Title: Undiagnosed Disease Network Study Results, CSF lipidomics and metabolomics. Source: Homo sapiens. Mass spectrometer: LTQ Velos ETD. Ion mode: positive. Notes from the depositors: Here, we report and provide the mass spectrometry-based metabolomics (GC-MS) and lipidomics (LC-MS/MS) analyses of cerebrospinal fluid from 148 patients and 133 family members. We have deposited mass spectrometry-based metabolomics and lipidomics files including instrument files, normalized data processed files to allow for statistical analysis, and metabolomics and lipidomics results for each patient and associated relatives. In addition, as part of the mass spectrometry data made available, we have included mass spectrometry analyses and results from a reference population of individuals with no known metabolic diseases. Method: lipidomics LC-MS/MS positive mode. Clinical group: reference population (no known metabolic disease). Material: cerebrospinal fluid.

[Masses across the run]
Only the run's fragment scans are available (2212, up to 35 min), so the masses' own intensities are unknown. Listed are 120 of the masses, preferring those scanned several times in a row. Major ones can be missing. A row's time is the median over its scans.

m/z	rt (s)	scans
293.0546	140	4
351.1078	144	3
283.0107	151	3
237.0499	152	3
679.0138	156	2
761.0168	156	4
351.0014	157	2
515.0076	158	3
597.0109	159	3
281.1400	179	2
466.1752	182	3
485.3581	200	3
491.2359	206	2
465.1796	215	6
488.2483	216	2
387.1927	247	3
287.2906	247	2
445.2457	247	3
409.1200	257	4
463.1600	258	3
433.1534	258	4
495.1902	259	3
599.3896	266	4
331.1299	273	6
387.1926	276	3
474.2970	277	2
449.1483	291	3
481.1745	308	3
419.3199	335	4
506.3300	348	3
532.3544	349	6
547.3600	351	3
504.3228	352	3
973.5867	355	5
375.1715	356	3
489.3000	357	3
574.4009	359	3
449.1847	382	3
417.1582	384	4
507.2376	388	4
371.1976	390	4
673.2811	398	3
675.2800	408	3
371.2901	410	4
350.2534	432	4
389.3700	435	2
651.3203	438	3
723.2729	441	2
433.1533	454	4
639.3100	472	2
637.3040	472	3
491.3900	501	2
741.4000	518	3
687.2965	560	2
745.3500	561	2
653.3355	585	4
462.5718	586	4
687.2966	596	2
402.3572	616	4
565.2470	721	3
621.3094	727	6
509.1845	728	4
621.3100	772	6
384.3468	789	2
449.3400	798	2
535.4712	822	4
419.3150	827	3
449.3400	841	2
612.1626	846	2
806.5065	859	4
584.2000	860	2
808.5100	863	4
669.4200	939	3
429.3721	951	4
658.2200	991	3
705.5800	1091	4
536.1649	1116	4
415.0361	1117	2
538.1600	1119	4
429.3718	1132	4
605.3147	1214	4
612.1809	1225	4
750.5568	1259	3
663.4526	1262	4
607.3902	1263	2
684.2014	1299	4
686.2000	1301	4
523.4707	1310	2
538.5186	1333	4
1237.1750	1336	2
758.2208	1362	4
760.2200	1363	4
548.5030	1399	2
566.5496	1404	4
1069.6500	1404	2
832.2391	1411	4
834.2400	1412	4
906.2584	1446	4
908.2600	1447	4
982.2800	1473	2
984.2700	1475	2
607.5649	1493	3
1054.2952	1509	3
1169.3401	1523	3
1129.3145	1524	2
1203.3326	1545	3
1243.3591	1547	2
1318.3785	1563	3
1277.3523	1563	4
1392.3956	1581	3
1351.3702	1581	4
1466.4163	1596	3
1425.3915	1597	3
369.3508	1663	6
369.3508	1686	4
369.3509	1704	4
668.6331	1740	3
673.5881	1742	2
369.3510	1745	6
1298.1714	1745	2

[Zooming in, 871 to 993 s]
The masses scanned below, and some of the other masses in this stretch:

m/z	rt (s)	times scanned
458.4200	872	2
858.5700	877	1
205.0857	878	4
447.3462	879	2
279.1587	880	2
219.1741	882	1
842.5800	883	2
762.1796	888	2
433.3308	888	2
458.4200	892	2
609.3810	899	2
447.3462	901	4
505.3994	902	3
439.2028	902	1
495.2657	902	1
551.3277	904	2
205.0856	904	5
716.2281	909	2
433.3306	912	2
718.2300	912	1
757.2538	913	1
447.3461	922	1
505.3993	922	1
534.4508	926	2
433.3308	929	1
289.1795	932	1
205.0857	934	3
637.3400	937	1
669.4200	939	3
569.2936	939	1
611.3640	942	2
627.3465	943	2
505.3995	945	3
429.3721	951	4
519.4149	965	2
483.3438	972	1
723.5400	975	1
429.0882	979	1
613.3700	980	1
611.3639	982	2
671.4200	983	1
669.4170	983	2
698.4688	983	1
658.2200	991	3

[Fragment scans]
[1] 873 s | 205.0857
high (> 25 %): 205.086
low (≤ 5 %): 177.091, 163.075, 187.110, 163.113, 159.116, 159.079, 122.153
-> Ion formula probably C12H13O3+. This scan alone may not settle the call.

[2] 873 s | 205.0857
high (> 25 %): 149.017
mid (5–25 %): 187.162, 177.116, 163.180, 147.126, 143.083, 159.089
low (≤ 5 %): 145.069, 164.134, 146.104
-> Ion formula probably C12H13O3+. This scan alone may not settle the call. Much of the strong signal is not assigned to this ion.

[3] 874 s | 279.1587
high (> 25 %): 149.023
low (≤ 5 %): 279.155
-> C16H23O4+; most likely C16H22O4 as [M+H]+. No structure assigned. Class: Benzene and substituted derivatives.
Peaks:
149.023 C8H5O3+

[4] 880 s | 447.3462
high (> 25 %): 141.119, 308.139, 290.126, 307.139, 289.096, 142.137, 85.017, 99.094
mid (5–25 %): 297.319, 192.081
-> Ion formula probably C28H47O4+. This scan alone may not settle the call. Much of the strong signal is not assigned to this ion.

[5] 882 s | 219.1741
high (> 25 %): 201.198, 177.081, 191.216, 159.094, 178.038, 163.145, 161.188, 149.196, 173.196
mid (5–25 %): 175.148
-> Ion formula probably C15H23O+. This scan alone may not settle the call. Much of the strong signal is not assigned to this ion.

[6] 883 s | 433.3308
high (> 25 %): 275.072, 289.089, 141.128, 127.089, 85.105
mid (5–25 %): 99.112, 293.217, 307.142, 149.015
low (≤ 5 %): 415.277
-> Ion formula probably C27H45O4+. This scan alone may not settle the call. Much of the strong signal is not assigned to this ion.

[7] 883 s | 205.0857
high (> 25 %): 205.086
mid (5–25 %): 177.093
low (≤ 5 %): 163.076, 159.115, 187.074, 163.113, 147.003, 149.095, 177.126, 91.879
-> Ion formula probably C12H13O3+.

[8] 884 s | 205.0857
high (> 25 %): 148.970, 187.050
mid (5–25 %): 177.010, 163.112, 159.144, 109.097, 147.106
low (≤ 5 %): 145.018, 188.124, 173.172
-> Ion formula probably C12H13O3+. This scan alone may not settle the call. Much of the strong signal is not assigned to this ion.

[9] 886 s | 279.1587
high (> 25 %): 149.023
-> C16H23O4+; most likely C16H22O4 as [M+H]+. No structure assigned.
Peaks:
149.023 C8H5O3+

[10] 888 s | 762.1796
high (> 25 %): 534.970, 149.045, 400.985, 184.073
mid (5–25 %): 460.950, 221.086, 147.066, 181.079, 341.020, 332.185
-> Likely siloxane background ion. This scan alone may not settle the call.

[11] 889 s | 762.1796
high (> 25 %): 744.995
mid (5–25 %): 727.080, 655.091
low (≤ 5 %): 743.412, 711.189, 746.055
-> Likely siloxane background ion. This scan alone may not settle the call.

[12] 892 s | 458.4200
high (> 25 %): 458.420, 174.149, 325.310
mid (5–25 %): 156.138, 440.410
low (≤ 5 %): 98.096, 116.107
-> Ion formula probably C27H56NO4+. This scan alone may not settle the call.
Peaks:
156.138 C9H18NO+
174.149 C9H20NO2+
325.310 C21H41O2+
440.410 C27H54NO3+ (H2O lost)
458.420 C27H56NO4+ precursor

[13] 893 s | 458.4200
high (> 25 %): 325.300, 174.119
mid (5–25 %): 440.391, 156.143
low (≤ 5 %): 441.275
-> Ion formula probably C27H56NO4+. This scan alone may not settle the call.

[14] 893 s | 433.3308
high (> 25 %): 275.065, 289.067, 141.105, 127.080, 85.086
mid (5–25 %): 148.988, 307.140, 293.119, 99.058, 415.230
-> Ion formula probably C27H45O4+. This scan alone may not settle the call. Much of the strong signal is not assigned to this ion.

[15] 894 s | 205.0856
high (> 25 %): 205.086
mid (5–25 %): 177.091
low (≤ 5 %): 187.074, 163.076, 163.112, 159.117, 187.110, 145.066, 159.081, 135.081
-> Ion formula probably C12H13O3+.
Peaks:
135.081 C9H11O+ (C3H2O2 lost)
145.066 C10H9O+ (C2H4O2 lost)
159.081 C11H11O+ (CH2O2 lost)
163.076 C10H11O2+ (C2H2O lost)
177.091 C11H13O2+ (CO lost)
187.074 C12H11O2+ (H2O lost)
205.086 C12H13O3+ precursor

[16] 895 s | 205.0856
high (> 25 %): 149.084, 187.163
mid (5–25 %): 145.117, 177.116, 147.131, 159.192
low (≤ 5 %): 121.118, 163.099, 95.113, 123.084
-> Ion formula probably C12H13O3+. This scan alone may not settle the call. Much of the strong signal is not assigned to this ion.

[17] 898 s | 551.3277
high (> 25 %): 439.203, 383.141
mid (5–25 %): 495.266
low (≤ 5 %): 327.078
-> Tentatively bis(2,4-ditert-butylphenyl) phenyl phosphate, CC(C)(C)c1ccc(OP(=O)(Oc2ccccc2)Oc2ccc(C(C)(C)C)cc2C(C)(C)C)c(C(C)(C)C)c1 (C34H47O4P, [M+H]+).
Candidates for C34H47O4P [M+H]+, with the chance of each:
bis(2,4-ditert-butylphenyl) phenyl phosphate, CC(C)(C)c1ccc(OP(=O)(Oc2ccccc2)Oc2ccc(C(C)(C)C)cc2C(C)(C)C)c(C(C)(C)C)c1, p=55%
other, p=45%
Peaks:
383.141 C22H24O4P+
439.203 C26H32O4P+
495.266 C30H40O4P+ (C4H8 lost)

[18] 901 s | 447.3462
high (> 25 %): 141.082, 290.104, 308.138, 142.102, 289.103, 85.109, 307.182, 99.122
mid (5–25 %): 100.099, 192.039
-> Ion formula C28H47O4+; adduct and structure open. This scan alone may not settle the call. Much of the strong signal is not assigned to this ion.

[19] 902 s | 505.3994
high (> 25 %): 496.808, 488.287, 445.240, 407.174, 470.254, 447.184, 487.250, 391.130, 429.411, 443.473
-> Ion formula probably C30H53N2O4+. This scan alone may not settle the call. Much of the strong signal is not assigned to this ion.

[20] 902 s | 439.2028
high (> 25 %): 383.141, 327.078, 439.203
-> C26H32O4P+; most likely C26H31O4P as [M+H]+. No structure assigned.
Peaks:
327.078 C18H16O4P+
383.141 C22H24O4P+ (C4H8 lost)
439.203 C26H32O4P+ precursor

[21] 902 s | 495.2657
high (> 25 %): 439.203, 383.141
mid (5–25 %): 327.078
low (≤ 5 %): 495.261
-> Tentatively tris(4-tert-butylphenyl) phosphate, CC(C)(C)c1ccc(OP(=O)(Oc2ccc(C(C)(C)C)cc2)Oc2ccc(C(C)(C)C)cc2)cc1 (C30H39O4P, [M+H]+).
Candidates for C30H39O4P [M+H]+, with the chance of each:
tris(4-tert-butylphenyl) phosphate, CC(C)(C)c1ccc(OP(=O)(Oc2ccc(C(C)(C)C)cc2)Oc2ccc(C(C)(C)C)cc2)cc1, p=53%
Tris(tert-butylphenyl) phosphate, CC(C)(C)c1ccccc1OP(=O)(Oc1ccccc1C(C)(C)C)Oc1ccccc1C(C)(C)C, p=9%
tris[4-(2-methylpropyl)phenyl] phosphate, CC(C)Cc1ccc(OP(=O)(Oc2ccc(CC(C)C)cc2)Oc2ccc(CC(C)C)cc2)cc1, p=6%
other, p=32%
Peaks:
327.078 C18H16O4P+
383.141 C22H24O4P+
439.203 C26H32O4P+ (C4H8 lost)
495.261 C30H40O4P+ precursor

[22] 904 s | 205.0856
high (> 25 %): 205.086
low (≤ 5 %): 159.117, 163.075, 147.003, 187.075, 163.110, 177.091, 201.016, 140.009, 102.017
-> Ion formula probably C12H13O3+. This scan alone may not settle the call.

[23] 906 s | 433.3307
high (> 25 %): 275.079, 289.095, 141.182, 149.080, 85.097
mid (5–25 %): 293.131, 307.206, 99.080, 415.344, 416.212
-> Ion formula probably C27H45O4+. This scan alone may not settle the call. Much of the strong signal is not assigned to this ion.

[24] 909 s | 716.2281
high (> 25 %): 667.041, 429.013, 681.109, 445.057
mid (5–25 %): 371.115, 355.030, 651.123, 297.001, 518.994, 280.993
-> Likely siloxane background ion. This scan alone may not settle the call.

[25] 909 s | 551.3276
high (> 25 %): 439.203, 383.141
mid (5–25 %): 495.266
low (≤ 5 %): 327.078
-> Tentatively bis(2,4-ditert-butylphenyl) phenyl phosphate, CC(C)(C)c1ccc(OP(=O)(Oc2ccccc2)Oc2ccc(C(C)(C)C)cc2C(C)(C)C)c(C(C)(C)C)c1 (C34H47O4P, [M+H]+).
Candidates for C34H47O4P [M+H]+, with the chance of each:
bis(2,4-ditert-butylphenyl) phenyl phosphate, CC(C)(C)c1ccc(OP(=O)(Oc2ccccc2)Oc2ccc(C(C)(C)C)cc2C(C)(C)C)c(C(C)(C)C)c1, p=55%
other, p=45%
Peaks:
383.141 C22H24O4P+
439.203 C26H32O4P+
495.266 C30H40O4P+ (C4H8 lost)

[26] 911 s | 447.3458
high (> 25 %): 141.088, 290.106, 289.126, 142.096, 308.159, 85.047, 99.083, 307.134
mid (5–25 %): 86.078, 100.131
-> Ion formula probably C28H47O4+. This scan alone may not settle the call. Much of the strong signal is not assigned to this ion.

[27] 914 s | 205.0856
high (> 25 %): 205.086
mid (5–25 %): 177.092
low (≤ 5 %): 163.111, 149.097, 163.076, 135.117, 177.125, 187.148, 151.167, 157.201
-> Ion formula probably C12H13O3+.

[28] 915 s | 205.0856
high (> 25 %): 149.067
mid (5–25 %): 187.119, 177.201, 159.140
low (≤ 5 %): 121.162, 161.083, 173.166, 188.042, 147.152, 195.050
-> Ion formula probably C12H13O3+. This scan alone may not settle the call. Much of the strong signal is not assigned to this ion.

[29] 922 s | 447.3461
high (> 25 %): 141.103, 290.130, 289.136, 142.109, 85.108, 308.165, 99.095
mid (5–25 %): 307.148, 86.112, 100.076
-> Ion formula probably C28H47O4+. This scan alone may not settle the call. Much of the strong signal is not assigned to this ion.

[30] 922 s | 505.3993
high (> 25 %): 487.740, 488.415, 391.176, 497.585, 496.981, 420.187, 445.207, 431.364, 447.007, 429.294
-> Ion formula probably C30H53N2O4+. This scan alone may not settle the call. Much of the strong signal is not assigned to this ion.

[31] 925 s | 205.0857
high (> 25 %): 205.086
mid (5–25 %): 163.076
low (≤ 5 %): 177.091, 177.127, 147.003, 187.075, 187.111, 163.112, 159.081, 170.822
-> C12H13O3+; most likely C12H12O3 as [M+H]+. No structure assigned.

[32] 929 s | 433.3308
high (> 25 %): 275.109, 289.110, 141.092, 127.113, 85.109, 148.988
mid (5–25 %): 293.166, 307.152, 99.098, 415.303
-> Ion formula probably C27H45O4+. This scan alone may not settle the call. Much of the strong signal is not assigned to this ion.

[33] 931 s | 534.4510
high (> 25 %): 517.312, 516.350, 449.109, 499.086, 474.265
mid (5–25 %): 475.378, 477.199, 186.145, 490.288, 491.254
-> Ion formula probably C33H60NO4+. This scan alone may not settle the call. Much of the strong signal is not assigned to this ion.

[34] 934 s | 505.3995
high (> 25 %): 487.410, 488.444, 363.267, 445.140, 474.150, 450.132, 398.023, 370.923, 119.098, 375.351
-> Ion formula probably C30H53N2O4+. This scan alone may not settle the call. Much of the strong signal is not assigned to this ion.

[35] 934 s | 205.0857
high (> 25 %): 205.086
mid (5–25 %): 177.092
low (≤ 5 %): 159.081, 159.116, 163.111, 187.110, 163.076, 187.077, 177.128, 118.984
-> Ion formula C12H13O3+; adduct and structure open. This scan alone may not settle the call.

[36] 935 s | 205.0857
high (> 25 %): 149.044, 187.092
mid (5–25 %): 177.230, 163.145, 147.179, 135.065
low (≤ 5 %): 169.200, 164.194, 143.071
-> Likely siloxane background ion.

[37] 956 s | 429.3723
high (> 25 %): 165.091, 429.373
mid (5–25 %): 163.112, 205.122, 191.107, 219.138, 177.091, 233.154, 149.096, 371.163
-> Ion formula C29H49O2+; adduct and structure open.
Candidates for C29H48O2 [M+H]+, with the chance of each:
Cc1c(C)c2c(c(C)c1O)C=CC(C)(CCCC(C)CCCC(C)CCCC(C)C)O2, p=27%
C=C(C)C(CCC(C)CCCC(C)C)CCC1(C)CCc2c(C)c(O)c(C)c(C)c2O1, p=4%
other, p=69%
Peaks:
149.096 C10H13O+
163.112 C11H15O+
165.091 C10H13O2+
177.091 C11H13O2+
191.107 C12H15O2+
205.122 C13H17O2+
219.138 C14H19O2+
233.154 C15H21O2+
429.373 C29H49O2+ precursor

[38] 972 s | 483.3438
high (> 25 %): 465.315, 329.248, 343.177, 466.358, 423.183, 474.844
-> Ion formula C29H48NaO4+; adduct and structure open. This ion alone may not settle the call.

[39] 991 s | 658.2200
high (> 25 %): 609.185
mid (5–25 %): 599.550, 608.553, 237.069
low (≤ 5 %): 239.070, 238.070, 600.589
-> Candidate ion formulas, none certain: C25H40NO19+, score 0.17.

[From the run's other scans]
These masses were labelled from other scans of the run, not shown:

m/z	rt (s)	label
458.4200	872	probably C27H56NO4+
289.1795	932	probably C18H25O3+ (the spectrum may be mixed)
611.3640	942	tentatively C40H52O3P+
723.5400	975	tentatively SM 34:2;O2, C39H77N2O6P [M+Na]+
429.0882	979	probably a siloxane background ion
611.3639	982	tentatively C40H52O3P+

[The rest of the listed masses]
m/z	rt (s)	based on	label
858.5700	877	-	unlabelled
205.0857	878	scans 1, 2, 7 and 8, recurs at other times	tentatively C12H13O3+ (perhaps background, or a peak's tail)
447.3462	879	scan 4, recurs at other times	tentatively C28H47O4+ (the spectrum may be mixed) (perhaps background, or a peak's tail)
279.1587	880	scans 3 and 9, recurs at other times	probably C16H22O4 [M+H]+ (perhaps background, or a peak's tail)
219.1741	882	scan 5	tentatively C15H23O+ (the spectrum may be mixed)
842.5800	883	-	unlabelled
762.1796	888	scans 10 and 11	probably a siloxane background ion
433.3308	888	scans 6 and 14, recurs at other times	tentatively C27H45O4+ (the spectrum may be mixed) (perhaps background, or a peak's tail)
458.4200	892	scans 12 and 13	tentatively C27H56NO4+
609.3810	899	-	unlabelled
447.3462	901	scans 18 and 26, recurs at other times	probably C28H47O4+ (the spectrum may be mixed) (perhaps background, or a peak's tail)
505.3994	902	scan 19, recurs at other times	tentatively C30H53N2O4+ (the spectrum may be mixed) (perhaps background, or a peak's tail)
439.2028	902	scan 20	probably C26H31O4P [M+H]+
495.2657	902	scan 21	tentatively tris(4-tert-butylphenyl) phosphate, C30H39O4P [M+H]+, usually a lab contaminant
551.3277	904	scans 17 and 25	tentatively bis(2,4-ditert-butylphenyl) phenyl phosphate, C34H47O4P [M+H]+, usually a lab contaminant
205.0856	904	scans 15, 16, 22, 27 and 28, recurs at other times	tentatively C12H13O3+ (perhaps background, or a peak's tail)
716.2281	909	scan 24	probably a siloxane background ion
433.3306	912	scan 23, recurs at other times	tentatively C27H45O4+ (the spectrum may be mixed) (perhaps background, or a peak's tail)
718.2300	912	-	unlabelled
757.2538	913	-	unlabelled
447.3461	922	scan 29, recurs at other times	tentatively C28H47O4+ (the spectrum may be mixed) (perhaps background, or a peak's tail)
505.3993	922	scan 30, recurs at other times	tentatively C30H53N2O4+ (the spectrum may be mixed) (perhaps background, or a peak's tail)
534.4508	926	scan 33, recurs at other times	tentatively C33H60NO4+ (the spectrum may be mixed) (perhaps background, or a peak's tail)
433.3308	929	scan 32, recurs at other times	tentatively C27H45O4+ (the spectrum may be mixed) (perhaps background, or a peak's tail)
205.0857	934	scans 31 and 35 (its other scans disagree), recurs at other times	probably C12H12O3 [M+H]+ (perhaps background, or a peak's tail)
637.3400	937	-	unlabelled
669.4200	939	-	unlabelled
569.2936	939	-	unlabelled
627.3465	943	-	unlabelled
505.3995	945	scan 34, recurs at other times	tentatively C30H53N2O4+ (the spectrum may be mixed) (perhaps background, or a peak's tail)
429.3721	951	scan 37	C29H49O2+
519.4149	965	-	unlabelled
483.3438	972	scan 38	probably C29H48NaO4+
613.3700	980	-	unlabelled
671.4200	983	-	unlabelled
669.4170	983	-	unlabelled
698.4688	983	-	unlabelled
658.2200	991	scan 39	unlabelled